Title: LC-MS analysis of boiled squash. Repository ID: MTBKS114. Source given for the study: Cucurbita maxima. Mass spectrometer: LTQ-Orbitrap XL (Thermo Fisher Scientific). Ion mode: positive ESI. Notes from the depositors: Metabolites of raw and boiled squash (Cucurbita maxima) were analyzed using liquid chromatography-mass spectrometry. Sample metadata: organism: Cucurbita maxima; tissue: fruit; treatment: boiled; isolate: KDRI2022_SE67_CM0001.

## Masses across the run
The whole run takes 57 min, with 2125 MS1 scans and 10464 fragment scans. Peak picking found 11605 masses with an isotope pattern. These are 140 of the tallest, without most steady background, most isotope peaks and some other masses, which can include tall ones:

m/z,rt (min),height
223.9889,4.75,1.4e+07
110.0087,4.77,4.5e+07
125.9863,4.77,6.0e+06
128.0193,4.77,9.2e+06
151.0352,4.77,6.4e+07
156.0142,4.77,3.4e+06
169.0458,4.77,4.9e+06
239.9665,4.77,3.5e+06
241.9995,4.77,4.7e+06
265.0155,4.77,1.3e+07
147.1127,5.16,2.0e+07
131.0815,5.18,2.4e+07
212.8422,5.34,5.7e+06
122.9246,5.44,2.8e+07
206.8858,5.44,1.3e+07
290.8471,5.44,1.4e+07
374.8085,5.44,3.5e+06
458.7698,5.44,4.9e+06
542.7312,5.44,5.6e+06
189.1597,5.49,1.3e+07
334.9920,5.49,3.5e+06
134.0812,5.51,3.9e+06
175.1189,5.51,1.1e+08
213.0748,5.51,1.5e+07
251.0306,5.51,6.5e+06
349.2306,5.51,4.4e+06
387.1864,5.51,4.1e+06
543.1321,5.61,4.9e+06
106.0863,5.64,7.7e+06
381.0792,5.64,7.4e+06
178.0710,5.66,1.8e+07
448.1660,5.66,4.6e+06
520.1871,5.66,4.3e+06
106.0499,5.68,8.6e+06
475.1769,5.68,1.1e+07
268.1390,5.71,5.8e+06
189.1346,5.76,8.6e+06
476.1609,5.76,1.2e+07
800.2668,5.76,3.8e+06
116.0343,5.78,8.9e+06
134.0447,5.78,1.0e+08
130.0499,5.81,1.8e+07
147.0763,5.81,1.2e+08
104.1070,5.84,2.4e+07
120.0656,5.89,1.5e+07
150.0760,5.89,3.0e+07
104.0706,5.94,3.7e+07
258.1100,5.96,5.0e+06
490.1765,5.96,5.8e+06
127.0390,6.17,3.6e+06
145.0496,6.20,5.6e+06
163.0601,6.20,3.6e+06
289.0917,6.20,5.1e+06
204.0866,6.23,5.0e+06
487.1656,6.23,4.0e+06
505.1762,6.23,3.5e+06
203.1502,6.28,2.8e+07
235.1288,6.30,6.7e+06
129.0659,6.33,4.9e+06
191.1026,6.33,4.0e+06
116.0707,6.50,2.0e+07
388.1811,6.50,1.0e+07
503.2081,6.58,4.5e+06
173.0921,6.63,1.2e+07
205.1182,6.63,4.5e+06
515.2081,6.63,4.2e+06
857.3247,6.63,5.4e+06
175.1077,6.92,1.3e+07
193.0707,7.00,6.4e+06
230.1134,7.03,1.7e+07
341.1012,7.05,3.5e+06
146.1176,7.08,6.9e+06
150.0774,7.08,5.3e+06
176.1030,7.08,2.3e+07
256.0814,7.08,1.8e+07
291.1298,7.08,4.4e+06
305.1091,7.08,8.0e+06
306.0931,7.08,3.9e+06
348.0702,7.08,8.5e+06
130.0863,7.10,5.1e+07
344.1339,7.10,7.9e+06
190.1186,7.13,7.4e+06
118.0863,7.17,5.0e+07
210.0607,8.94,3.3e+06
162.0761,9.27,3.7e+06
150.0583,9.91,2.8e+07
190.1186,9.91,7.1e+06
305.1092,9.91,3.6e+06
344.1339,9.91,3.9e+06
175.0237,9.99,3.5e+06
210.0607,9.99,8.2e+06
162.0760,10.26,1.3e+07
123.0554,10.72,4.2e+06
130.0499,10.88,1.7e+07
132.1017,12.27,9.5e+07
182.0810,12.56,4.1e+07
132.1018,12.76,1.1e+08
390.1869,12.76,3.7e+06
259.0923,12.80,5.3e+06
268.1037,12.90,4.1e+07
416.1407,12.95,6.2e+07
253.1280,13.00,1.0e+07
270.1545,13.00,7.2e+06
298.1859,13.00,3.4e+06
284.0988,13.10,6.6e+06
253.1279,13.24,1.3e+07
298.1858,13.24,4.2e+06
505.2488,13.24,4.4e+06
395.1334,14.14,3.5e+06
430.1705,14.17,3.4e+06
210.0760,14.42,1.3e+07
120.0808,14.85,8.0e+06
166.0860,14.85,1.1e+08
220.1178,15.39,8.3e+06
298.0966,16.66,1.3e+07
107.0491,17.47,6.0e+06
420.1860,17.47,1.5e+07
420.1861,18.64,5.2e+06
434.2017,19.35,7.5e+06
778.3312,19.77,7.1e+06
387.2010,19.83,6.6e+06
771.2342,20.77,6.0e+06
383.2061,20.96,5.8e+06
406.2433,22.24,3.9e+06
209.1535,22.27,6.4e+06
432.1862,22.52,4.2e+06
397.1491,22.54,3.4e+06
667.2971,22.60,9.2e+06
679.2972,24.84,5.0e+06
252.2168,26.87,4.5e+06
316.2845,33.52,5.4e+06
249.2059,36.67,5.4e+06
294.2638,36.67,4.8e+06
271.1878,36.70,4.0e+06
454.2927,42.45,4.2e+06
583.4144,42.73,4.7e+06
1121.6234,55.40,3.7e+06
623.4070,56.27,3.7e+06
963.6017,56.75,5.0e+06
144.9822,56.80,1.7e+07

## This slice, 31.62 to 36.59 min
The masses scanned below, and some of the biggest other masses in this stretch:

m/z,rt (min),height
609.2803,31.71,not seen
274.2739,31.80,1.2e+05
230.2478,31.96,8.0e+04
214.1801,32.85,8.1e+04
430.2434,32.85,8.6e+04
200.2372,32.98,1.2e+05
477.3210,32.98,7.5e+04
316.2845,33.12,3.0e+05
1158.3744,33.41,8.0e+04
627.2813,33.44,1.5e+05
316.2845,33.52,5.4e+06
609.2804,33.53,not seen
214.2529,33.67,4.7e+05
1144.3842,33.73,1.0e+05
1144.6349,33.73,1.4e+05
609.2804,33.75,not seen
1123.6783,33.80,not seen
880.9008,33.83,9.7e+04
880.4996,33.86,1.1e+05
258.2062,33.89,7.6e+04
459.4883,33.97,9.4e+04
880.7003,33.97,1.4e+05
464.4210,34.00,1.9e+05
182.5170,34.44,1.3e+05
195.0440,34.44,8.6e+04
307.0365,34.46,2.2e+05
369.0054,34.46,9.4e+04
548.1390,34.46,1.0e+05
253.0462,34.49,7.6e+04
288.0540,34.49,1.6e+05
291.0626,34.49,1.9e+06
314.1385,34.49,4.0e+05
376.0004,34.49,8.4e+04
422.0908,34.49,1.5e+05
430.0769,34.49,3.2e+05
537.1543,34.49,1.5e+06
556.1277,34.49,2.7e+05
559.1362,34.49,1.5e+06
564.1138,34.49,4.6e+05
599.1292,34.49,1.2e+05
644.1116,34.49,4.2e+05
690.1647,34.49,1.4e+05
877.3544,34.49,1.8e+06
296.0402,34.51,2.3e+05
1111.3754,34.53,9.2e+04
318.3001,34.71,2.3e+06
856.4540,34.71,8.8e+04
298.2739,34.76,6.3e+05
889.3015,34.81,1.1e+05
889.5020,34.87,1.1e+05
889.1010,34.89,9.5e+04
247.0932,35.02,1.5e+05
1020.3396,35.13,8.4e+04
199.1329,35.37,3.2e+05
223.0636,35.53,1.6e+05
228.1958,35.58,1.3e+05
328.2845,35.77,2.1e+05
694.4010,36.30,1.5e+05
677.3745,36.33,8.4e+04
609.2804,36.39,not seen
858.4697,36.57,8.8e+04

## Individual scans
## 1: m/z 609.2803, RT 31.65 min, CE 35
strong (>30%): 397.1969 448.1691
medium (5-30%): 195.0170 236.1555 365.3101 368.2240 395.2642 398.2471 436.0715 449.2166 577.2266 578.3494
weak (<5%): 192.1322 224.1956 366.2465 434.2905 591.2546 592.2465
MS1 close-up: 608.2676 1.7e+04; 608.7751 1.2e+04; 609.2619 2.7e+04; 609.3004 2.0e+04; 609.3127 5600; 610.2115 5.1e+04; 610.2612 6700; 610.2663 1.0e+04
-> Tentatively Reserpine, COC(=O)C1C2CC3c4[nH]c5cc(OC)ccc5c4CCN3CC2CC(OC(=O)c2cc(OC)c(OC)c(OC)c2)C1OC (C33H40N2O9, [M+H]+). This scan alone may not settle the call.
Possible structures for C33H40N2O9 [M+H]+ (probability): 51% Reserpine, COC(=O)C1C2CC3c4[nH]c5cc(OC)ccc5c4CCN3CC2CC(OC(=O)c2cc(OC)c(OC)c(OC)c2)C1OC; 12% Methoserpidine, COC(=O)C1C2CC3c4[nH]c5ccc(OC)cc5c4CCN3CC2CC(OC(=O)c2cc(OC)c(OC)c(OC)c2)C1OC; 37% other

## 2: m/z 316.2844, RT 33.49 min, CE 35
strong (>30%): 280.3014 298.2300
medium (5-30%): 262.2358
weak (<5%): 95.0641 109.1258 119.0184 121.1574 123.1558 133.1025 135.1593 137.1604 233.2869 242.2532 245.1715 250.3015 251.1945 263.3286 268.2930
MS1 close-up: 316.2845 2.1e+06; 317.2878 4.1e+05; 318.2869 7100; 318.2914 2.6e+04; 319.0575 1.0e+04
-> Ion formula probably C18H38NO3+. This scan alone may not settle the call. Some main peaks are unassigned, so the spectrum may be mixed.

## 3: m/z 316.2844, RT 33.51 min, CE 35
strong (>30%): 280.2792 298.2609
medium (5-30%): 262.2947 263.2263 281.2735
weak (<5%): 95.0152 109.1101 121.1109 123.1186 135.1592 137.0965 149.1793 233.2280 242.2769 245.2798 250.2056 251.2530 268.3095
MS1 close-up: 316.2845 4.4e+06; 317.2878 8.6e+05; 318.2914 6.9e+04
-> Ion formula probably C18H38NO3+. This scan alone may not settle the call. Some main peaks are unassigned, so the spectrum may be mixed.

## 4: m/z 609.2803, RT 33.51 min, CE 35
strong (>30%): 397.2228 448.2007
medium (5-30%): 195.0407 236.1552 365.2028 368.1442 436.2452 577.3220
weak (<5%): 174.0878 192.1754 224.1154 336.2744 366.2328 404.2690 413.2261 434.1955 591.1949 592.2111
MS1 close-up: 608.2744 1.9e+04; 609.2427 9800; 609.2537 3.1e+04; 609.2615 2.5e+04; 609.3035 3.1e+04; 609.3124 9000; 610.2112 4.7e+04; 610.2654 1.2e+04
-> Tentatively Reserpine, COC(=O)C1C2CC3c4[nH]c5cc(OC)ccc5c4CCN3CC2CC(OC(=O)c2cc(OC)c(OC)c(OC)c2)C1OC (C33H40N2O9, [M+H]+).
Possible structures for C33H40N2O9 [M+H]+ (probability): 62% Reserpine, COC(=O)C1C2CC3c4[nH]c5cc(OC)ccc5c4CCN3CC2CC(OC(=O)c2cc(OC)c(OC)c(OC)c2)C1OC; 21% Methoserpidine, COC(=O)C1C2CC3c4[nH]c5ccc(OC)cc5c4CCN3CC2CC(OC(=O)c2cc(OC)c(OC)c(OC)c2)C1OC; 17% other

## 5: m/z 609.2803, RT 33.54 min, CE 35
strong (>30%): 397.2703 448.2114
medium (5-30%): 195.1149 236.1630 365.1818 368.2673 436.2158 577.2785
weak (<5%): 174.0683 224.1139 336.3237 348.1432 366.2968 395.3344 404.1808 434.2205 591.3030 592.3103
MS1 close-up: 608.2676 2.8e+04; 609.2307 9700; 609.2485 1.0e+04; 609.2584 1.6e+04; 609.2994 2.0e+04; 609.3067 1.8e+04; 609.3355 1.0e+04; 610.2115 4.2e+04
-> Ion formula probably C33H41N2O9+. This scan alone may not settle the call.

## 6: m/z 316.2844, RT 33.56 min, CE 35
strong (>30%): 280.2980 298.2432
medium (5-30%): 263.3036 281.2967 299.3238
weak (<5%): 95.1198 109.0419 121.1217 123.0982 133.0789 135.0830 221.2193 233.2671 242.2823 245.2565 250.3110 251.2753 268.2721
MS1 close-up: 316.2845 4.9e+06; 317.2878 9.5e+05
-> Ion formula probably C18H38NO3+. This scan alone may not settle the call. Some main peaks are unassigned, so the spectrum may be mixed.

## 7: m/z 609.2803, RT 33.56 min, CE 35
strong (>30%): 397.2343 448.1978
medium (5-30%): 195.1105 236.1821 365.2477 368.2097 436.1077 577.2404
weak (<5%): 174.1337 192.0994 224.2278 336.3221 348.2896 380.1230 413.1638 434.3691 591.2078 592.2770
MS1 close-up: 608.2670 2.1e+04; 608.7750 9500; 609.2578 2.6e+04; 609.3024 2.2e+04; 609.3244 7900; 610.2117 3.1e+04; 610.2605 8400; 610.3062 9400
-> Tentatively Reserpine, COC(=O)C1C2CC3c4[nH]c5cc(OC)ccc5c4CCN3CC2CC(OC(=O)c2cc(OC)c(OC)c(OC)c2)C1OC or a related isomer (C33H40N2O9, [M+H]+).
Possible structures for C33H40N2O9 [M+H]+ (probability): 44% Reserpine, COC(=O)C1C2CC3c4[nH]c5cc(OC)ccc5c4CCN3CC2CC(OC(=O)c2cc(OC)c(OC)c(OC)c2)C1OC; 22% Methoserpidine, COC(=O)C1C2CC3c4[nH]c5ccc(OC)cc5c4CCN3CC2CC(OC(=O)c2cc(OC)c(OC)c(OC)c2)C1OC; 34% other

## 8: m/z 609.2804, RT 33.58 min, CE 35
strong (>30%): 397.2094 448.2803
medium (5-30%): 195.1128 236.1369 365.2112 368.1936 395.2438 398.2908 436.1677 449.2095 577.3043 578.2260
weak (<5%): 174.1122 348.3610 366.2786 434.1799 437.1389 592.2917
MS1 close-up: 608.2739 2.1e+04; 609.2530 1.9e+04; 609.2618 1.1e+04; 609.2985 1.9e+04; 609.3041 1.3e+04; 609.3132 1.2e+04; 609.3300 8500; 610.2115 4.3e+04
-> Tentatively Reserpine, COC(=O)C1C2CC3c4[nH]c5cc(OC)ccc5c4CCN3CC2CC(OC(=O)c2cc(OC)c(OC)c(OC)c2)C1OC (C33H40N2O9, [M+H]+). Class: Corynanthean-type alkaloids.
Possible structures for C33H40N2O9 [M+H]+ (probability): 56% Reserpine, COC(=O)C1C2CC3c4[nH]c5cc(OC)ccc5c4CCN3CC2CC(OC(=O)c2cc(OC)c(OC)c(OC)c2)C1OC; 7% Methoserpidine, COC(=O)C1C2CC3c4[nH]c5ccc(OC)cc5c4CCN3CC2CC(OC(=O)c2cc(OC)c(OC)c(OC)c2)C1OC; 37% other

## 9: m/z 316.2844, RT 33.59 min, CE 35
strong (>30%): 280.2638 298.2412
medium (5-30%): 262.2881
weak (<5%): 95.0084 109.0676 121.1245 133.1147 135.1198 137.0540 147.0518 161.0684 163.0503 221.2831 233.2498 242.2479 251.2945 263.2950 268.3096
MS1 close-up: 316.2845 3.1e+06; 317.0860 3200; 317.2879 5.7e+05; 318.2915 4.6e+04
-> Ion formula probably C18H38NO3+. This scan alone may not settle the call. Some main peaks are unassigned, so the spectrum may be mixed.

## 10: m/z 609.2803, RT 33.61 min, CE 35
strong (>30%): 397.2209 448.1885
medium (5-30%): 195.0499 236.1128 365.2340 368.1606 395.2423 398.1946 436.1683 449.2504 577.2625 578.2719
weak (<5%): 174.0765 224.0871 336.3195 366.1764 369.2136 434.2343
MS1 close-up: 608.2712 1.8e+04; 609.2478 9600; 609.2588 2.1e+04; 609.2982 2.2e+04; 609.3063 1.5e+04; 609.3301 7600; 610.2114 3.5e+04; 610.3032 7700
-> Tentatively Reserpine, COC(=O)C1C2CC3c4[nH]c5cc(OC)ccc5c4CCN3CC2CC(OC(=O)c2cc(OC)c(OC)c(OC)c2)C1OC (C33H40N2O9, [M+H]+).
Possible structures for C33H40N2O9 [M+H]+ (probability): 62% Reserpine, COC(=O)C1C2CC3c4[nH]c5cc(OC)ccc5c4CCN3CC2CC(OC(=O)c2cc(OC)c(OC)c(OC)c2)C1OC; 8% Methoserpidine, COC(=O)C1C2CC3c4[nH]c5ccc(OC)cc5c4CCN3CC2CC(OC(=O)c2cc(OC)c(OC)c(OC)c2)C1OC; 30% other

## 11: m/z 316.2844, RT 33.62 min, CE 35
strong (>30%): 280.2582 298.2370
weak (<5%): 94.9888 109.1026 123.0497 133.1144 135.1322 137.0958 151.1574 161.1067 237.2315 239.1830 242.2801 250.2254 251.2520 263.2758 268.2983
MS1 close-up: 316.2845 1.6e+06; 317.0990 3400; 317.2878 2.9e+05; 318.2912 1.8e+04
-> Ion formula probably C18H38NO3+. This scan alone may not settle the call. Some main peaks are unassigned, so the spectrum may be mixed.

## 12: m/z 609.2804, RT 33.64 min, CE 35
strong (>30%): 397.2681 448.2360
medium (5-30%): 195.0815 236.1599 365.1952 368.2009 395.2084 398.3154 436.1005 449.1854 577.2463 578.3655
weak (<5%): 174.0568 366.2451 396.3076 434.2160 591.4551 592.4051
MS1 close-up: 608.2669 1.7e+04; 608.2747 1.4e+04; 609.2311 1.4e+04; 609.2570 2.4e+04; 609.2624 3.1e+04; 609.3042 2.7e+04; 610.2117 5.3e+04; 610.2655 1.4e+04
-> Ion formula probably C33H41N2O9+. This scan alone may not settle the call.

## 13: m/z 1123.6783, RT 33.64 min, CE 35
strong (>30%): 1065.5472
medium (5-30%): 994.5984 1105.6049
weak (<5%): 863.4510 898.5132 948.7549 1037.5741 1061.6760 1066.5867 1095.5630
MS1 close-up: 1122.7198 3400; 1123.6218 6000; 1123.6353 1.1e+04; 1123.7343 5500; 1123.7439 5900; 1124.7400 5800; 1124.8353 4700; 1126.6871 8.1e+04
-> Ion formula probably C60H92N8NaO11+. This scan alone may not settle the call. Some main peaks are unassigned, so the spectrum may be mixed.

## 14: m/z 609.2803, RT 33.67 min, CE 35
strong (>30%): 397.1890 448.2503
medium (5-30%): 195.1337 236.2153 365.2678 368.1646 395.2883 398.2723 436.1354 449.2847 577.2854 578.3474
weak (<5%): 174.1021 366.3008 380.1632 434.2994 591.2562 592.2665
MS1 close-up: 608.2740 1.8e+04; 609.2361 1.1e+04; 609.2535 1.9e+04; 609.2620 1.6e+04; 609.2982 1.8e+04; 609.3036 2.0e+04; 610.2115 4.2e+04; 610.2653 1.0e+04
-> Tentatively Reserpine, COC(=O)C1C2CC3c4[nH]c5cc(OC)ccc5c4CCN3CC2CC(OC(=O)c2cc(OC)c(OC)c(OC)c2)C1OC (C33H40N2O9, [M+H]+). This scan alone may not settle the call.
Possible structures for C33H40N2O9 [M+H]+ (probability): 57% Reserpine, COC(=O)C1C2CC3c4[nH]c5cc(OC)ccc5c4CCN3CC2CC(OC(=O)c2cc(OC)c(OC)c(OC)c2)C1OC; 19% Methoserpidine, COC(=O)C1C2CC3c4[nH]c5ccc(OC)cc5c4CCN3CC2CC(OC(=O)c2cc(OC)c(OC)c(OC)c2)C1OC; 24% other

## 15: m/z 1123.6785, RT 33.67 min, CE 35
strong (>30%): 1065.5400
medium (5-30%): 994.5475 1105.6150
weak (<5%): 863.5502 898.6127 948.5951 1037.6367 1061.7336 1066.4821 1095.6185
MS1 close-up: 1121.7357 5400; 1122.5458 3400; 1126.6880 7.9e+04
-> Ion formula probably C60H92N8NaO11+. This scan alone may not settle the call. Some main peaks are unassigned, so the spectrum may be mixed.

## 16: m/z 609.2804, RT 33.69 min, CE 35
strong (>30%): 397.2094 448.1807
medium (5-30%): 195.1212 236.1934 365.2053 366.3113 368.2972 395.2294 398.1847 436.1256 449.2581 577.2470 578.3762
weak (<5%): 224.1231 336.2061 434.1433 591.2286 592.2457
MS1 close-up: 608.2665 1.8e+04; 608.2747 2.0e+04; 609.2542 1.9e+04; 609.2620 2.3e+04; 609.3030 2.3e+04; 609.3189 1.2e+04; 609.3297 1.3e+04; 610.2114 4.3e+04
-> Tentatively Reserpine, COC(=O)C1C2CC3c4[nH]c5cc(OC)ccc5c4CCN3CC2CC(OC(=O)c2cc(OC)c(OC)c(OC)c2)C1OC (C33H40N2O9, [M+H]+).
Possible structures for C33H40N2O9 [M+H]+ (probability): 62% Reserpine, COC(=O)C1C2CC3c4[nH]c5cc(OC)ccc5c4CCN3CC2CC(OC(=O)c2cc(OC)c(OC)c(OC)c2)C1OC; 38% other

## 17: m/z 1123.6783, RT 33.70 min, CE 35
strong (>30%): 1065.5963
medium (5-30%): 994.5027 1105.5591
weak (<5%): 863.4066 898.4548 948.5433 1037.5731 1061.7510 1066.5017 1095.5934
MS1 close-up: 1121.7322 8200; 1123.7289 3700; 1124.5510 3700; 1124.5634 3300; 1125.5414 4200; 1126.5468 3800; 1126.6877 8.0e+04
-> Tentatively Aureobasidin A, CCC(C)C1NC(=O)C2CCCN2C(=O)C(Cc2ccccc2)N(C)C(=O)C(Cc2ccccc2)NC(=O)C(C(C)C)N(C)C(=O)C(C(C)CC)OC(=O)C(C(C)(C)O)N(C)C(=O)C(CC(C)C)NC(=O)C(C(C)C)N(C)C1=O or a related isomer (C60H92N8O11, [M+Na]+). This scan alone may not settle the call.

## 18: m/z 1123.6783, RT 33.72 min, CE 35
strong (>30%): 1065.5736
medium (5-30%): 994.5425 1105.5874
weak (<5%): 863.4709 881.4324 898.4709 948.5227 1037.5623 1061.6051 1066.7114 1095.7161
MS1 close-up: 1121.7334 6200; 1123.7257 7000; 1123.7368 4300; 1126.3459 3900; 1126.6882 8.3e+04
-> Ion formula probably C60H92N8NaO11+. This scan alone may not settle the call. Some main peaks are unassigned, so the spectrum may be mixed.

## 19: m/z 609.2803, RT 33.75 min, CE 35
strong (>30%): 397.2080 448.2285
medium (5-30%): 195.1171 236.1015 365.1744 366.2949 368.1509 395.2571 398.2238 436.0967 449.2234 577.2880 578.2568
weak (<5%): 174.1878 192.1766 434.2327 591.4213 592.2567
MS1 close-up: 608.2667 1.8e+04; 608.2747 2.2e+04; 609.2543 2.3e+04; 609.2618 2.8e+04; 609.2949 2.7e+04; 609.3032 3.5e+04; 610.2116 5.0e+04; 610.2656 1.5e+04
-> Tentatively Reserpine, COC(=O)C1C2CC3c4[nH]c5cc(OC)ccc5c4CCN3CC2CC(OC(=O)c2cc(OC)c(OC)c(OC)c2)C1OC (C33H40N2O9, [M+H]+). Class: Corynanthean-type alkaloids.
Possible structures for C33H40N2O9 [M+H]+ (probability): 56% Reserpine, COC(=O)C1C2CC3c4[nH]c5cc(OC)ccc5c4CCN3CC2CC(OC(=O)c2cc(OC)c(OC)c(OC)c2)C1OC; 44% other

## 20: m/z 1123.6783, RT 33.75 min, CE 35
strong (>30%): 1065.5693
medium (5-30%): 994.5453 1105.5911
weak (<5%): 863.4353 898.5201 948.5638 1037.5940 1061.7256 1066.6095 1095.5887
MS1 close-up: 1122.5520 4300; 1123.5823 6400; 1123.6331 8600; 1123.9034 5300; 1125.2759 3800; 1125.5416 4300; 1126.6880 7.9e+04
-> Ion formula probably C60H92N8NaO11+. This scan alone may not settle the call. Some main peaks are unassigned, so the spectrum may be mixed.

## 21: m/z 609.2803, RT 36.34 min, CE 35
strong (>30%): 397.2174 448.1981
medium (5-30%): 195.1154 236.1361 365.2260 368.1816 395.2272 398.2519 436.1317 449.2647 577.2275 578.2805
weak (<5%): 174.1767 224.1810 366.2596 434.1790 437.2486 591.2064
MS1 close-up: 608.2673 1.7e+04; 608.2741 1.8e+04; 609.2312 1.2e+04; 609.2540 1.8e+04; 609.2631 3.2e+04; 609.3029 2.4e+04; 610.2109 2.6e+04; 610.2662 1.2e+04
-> Ion formula probably C33H41N2O9+.

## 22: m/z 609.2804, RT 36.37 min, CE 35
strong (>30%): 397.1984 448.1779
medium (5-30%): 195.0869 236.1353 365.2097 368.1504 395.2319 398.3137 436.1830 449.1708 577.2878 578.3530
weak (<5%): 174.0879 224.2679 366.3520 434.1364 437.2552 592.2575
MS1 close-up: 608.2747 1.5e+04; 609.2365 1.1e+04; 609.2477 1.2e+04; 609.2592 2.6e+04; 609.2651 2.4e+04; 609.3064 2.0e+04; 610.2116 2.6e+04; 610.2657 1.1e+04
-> Tentatively Reserpine, COC(=O)C1C2CC3c4[nH]c5cc(OC)ccc5c4CCN3CC2CC(OC(=O)c2cc(OC)c(OC)c(OC)c2)C1OC (C33H40N2O9, [M+H]+). This scan alone may not settle the call.
Possible structures for C33H40N2O9 [M+H]+ (probability): 51% Reserpine, COC(=O)C1C2CC3c4[nH]c5cc(OC)ccc5c4CCN3CC2CC(OC(=O)c2cc(OC)c(OC)c(OC)c2)C1OC; 26% Methoserpidine, COC(=O)C1C2CC3c4[nH]c5ccc(OC)cc5c4CCN3CC2CC(OC(=O)c2cc(OC)c(OC)c(OC)c2)C1OC; 23% other

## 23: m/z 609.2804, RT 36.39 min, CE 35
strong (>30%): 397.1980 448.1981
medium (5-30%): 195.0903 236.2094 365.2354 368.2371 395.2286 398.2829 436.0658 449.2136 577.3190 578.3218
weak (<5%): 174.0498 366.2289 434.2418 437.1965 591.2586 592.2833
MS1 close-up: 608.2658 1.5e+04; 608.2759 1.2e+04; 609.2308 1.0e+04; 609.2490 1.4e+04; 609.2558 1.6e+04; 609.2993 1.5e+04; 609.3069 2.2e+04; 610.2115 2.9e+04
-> Tentatively Reserpine, COC(=O)C1C2CC3c4[nH]c5cc(OC)ccc5c4CCN3CC2CC(OC(=O)c2cc(OC)c(OC)c(OC)c2)C1OC (C33H40N2O9, [M+H]+). This scan alone may not settle the call.
Possible structures for C33H40N2O9 [M+H]+ (probability): 51% Reserpine, COC(=O)C1C2CC3c4[nH]c5cc(OC)ccc5c4CCN3CC2CC(OC(=O)c2cc(OC)c(OC)c(OC)c2)C1OC; 26% Methoserpidine, COC(=O)C1C2CC3c4[nH]c5ccc(OC)cc5c4CCN3CC2CC(OC(=O)c2cc(OC)c(OC)c(OC)c2)C1OC; 23% other

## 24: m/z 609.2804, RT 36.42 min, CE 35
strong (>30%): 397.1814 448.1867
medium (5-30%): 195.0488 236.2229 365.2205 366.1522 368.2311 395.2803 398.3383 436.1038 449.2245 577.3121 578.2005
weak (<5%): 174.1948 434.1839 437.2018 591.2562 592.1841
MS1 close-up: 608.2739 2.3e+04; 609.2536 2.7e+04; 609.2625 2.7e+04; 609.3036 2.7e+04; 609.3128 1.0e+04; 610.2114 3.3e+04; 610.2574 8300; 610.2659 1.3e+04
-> Tentatively Reserpine, COC(=O)C1C2CC3c4[nH]c5cc(OC)ccc5c4CCN3CC2CC(OC(=O)c2cc(OC)c(OC)c(OC)c2)C1OC or a related isomer (C33H40N2O9, [M+H]+). This scan alone may not settle the call.
Possible structures for C33H40N2O9 [M+H]+ (probability): 23% Reserpine, COC(=O)C1C2CC3c4[nH]c5cc(OC)ccc5c4CCN3CC2CC(OC(=O)c2cc(OC)c(OC)c(OC)c2)C1OC; 16% Methoserpidine, COC(=O)C1C2CC3c4[nH]c5ccc(OC)cc5c4CCN3CC2CC(OC(=O)c2cc(OC)c(OC)c(OC)c2)C1OC; 3% COC(=O)C1C2CC3c4[nH]c5cc(CO)ccc5c4CCN3CC2CC(OC(=O)c2cc(OC)c(OC)c(OC)c2)C1OC; 3% COC(=O)C1C2CC3C4N=c5cc(OC)ccc5=C4CCN3CC2CC(OC(=O)c2cc(OC)c(OC)c(OC)c2)C1OC; 55% other

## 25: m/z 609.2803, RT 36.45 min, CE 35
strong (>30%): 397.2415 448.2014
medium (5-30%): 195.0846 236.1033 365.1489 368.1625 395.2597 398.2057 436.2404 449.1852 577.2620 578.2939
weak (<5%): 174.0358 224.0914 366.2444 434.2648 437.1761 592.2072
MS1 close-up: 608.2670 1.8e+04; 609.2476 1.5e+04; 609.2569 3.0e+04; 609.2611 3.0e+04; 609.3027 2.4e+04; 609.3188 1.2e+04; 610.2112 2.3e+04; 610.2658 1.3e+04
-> Ion formula probably C33H41N2O9+. This scan alone may not settle the call.

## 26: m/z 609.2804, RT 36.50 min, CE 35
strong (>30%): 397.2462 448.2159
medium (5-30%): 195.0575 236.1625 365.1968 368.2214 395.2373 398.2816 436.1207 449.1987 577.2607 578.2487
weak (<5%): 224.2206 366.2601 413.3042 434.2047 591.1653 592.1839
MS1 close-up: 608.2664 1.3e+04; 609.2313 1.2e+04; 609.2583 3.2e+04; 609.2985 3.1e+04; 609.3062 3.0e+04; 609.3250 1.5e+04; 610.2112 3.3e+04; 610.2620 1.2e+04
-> Tentatively Reserpine, COC(=O)C1C2CC3c4[nH]c5cc(OC)ccc5c4CCN3CC2CC(OC(=O)c2cc(OC)c(OC)c(OC)c2)C1OC (C33H40N2O9, [M+H]+). This scan alone may not settle the call.
Possible structures for C33H40N2O9 [M+H]+ (probability): 51% Reserpine, COC(=O)C1C2CC3c4[nH]c5cc(OC)ccc5c4CCN3CC2CC(OC(=O)c2cc(OC)c(OC)c(OC)c2)C1OC; 14% Methoserpidine, COC(=O)C1C2CC3c4[nH]c5ccc(OC)cc5c4CCN3CC2CC(OC(=O)c2cc(OC)c(OC)c(OC)c2)C1OC; 35% other

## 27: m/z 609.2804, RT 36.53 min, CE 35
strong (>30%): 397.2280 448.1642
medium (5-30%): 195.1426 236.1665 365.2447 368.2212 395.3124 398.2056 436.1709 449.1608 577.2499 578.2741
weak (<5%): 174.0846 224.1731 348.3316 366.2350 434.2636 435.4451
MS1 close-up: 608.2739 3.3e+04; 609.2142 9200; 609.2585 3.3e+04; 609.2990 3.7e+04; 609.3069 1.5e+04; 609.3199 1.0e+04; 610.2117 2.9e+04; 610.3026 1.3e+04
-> Tentatively Reserpine, COC(=O)C1C2CC3c4[nH]c5cc(OC)ccc5c4CCN3CC2CC(OC(=O)c2cc(OC)c(OC)c(OC)c2)C1OC (C33H40N2O9, [M+H]+). This scan alone may not settle the call.
Possible structures for C33H40N2O9 [M+H]+ (probability): 58% Reserpine, COC(=O)C1C2CC3c4[nH]c5cc(OC)ccc5c4CCN3CC2CC(OC(=O)c2cc(OC)c(OC)c(OC)c2)C1OC; 5% Methoserpidine, COC(=O)C1C2CC3c4[nH]c5ccc(OC)cc5c4CCN3CC2CC(OC(=O)c2cc(OC)c(OC)c(OC)c2)C1OC; 37% other

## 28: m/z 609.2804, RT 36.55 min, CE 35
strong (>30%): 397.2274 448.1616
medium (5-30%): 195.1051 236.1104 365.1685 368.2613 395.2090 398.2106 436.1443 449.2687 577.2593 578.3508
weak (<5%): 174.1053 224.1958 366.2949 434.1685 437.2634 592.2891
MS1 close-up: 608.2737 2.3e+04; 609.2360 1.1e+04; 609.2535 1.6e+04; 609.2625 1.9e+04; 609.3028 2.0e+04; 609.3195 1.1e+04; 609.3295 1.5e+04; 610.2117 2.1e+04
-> Tentatively Reserpine, COC(=O)C1C2CC3c4[nH]c5cc(OC)ccc5c4CCN3CC2CC(OC(=O)c2cc(OC)c(OC)c(OC)c2)C1OC (C33H40N2O9, [M+H]+). This scan alone may not settle the call.
Possible structures for C33H40N2O9 [M+H]+ (probability): 58% Reserpine, COC(=O)C1C2CC3c4[nH]c5cc(OC)ccc5c4CCN3CC2CC(OC(=O)c2cc(OC)c(OC)c(OC)c2)C1OC; 5% Methoserpidine, COC(=O)C1C2CC3c4[nH]c5ccc(OC)cc5c4CCN3CC2CC(OC(=O)c2cc(OC)c(OC)c(OC)c2)C1OC; 37% other

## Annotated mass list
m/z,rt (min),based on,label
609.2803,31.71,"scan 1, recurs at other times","tentatively Reserpine, C33H40N2O9 [M+H]+, often an added standard (not in the survey scan, so doubtful) (perhaps background, or a peak's tail)"
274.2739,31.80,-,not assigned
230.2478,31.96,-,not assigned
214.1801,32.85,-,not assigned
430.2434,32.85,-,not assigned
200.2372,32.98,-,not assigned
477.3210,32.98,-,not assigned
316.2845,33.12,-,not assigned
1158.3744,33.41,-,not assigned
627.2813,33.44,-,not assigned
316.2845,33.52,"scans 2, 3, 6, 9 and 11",tentatively C18H38NO3+ (the spectrum may be mixed)
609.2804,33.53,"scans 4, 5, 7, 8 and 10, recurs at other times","tentatively Reserpine, C33H40N2O9 [M+H]+, often an added standard (not in the survey scan, so doubtful) (perhaps background, or a peak's tail)"
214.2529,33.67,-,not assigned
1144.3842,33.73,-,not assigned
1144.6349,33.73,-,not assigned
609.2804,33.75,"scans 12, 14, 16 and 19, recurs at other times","tentatively Reserpine, C33H40N2O9 [M+H]+, often an added standard (not in the survey scan, so doubtful) (perhaps background, or a peak's tail)"
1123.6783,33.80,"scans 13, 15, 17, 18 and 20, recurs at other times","tentatively Aureobasidin A or an isomer, C60H92N8O11 [M+Na]+ (not in the survey scan, so doubtful) (perhaps background, or a peak's tail)"
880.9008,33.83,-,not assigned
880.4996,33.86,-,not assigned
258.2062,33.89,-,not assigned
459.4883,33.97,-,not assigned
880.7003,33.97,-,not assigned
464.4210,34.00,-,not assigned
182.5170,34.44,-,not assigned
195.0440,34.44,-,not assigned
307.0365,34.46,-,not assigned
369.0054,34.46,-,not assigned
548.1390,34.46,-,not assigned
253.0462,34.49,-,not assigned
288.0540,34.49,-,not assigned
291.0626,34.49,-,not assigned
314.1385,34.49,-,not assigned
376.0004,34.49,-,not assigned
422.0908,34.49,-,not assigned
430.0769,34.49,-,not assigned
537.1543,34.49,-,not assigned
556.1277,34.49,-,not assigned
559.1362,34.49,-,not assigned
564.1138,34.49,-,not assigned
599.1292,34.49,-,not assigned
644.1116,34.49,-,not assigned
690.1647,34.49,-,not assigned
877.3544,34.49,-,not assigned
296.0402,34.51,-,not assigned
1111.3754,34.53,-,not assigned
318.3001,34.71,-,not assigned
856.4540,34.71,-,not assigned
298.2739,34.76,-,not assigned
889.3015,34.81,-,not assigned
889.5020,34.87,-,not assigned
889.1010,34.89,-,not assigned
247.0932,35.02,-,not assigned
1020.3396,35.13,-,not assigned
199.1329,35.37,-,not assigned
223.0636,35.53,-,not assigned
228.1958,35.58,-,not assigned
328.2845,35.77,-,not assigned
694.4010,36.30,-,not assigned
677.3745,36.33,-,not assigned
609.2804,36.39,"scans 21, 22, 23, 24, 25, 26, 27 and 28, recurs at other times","tentatively Reserpine, C33H40N2O9 [M+H]+, often an added standard (not in the survey scan, so doubtful) (perhaps background, or a peak's tail)"
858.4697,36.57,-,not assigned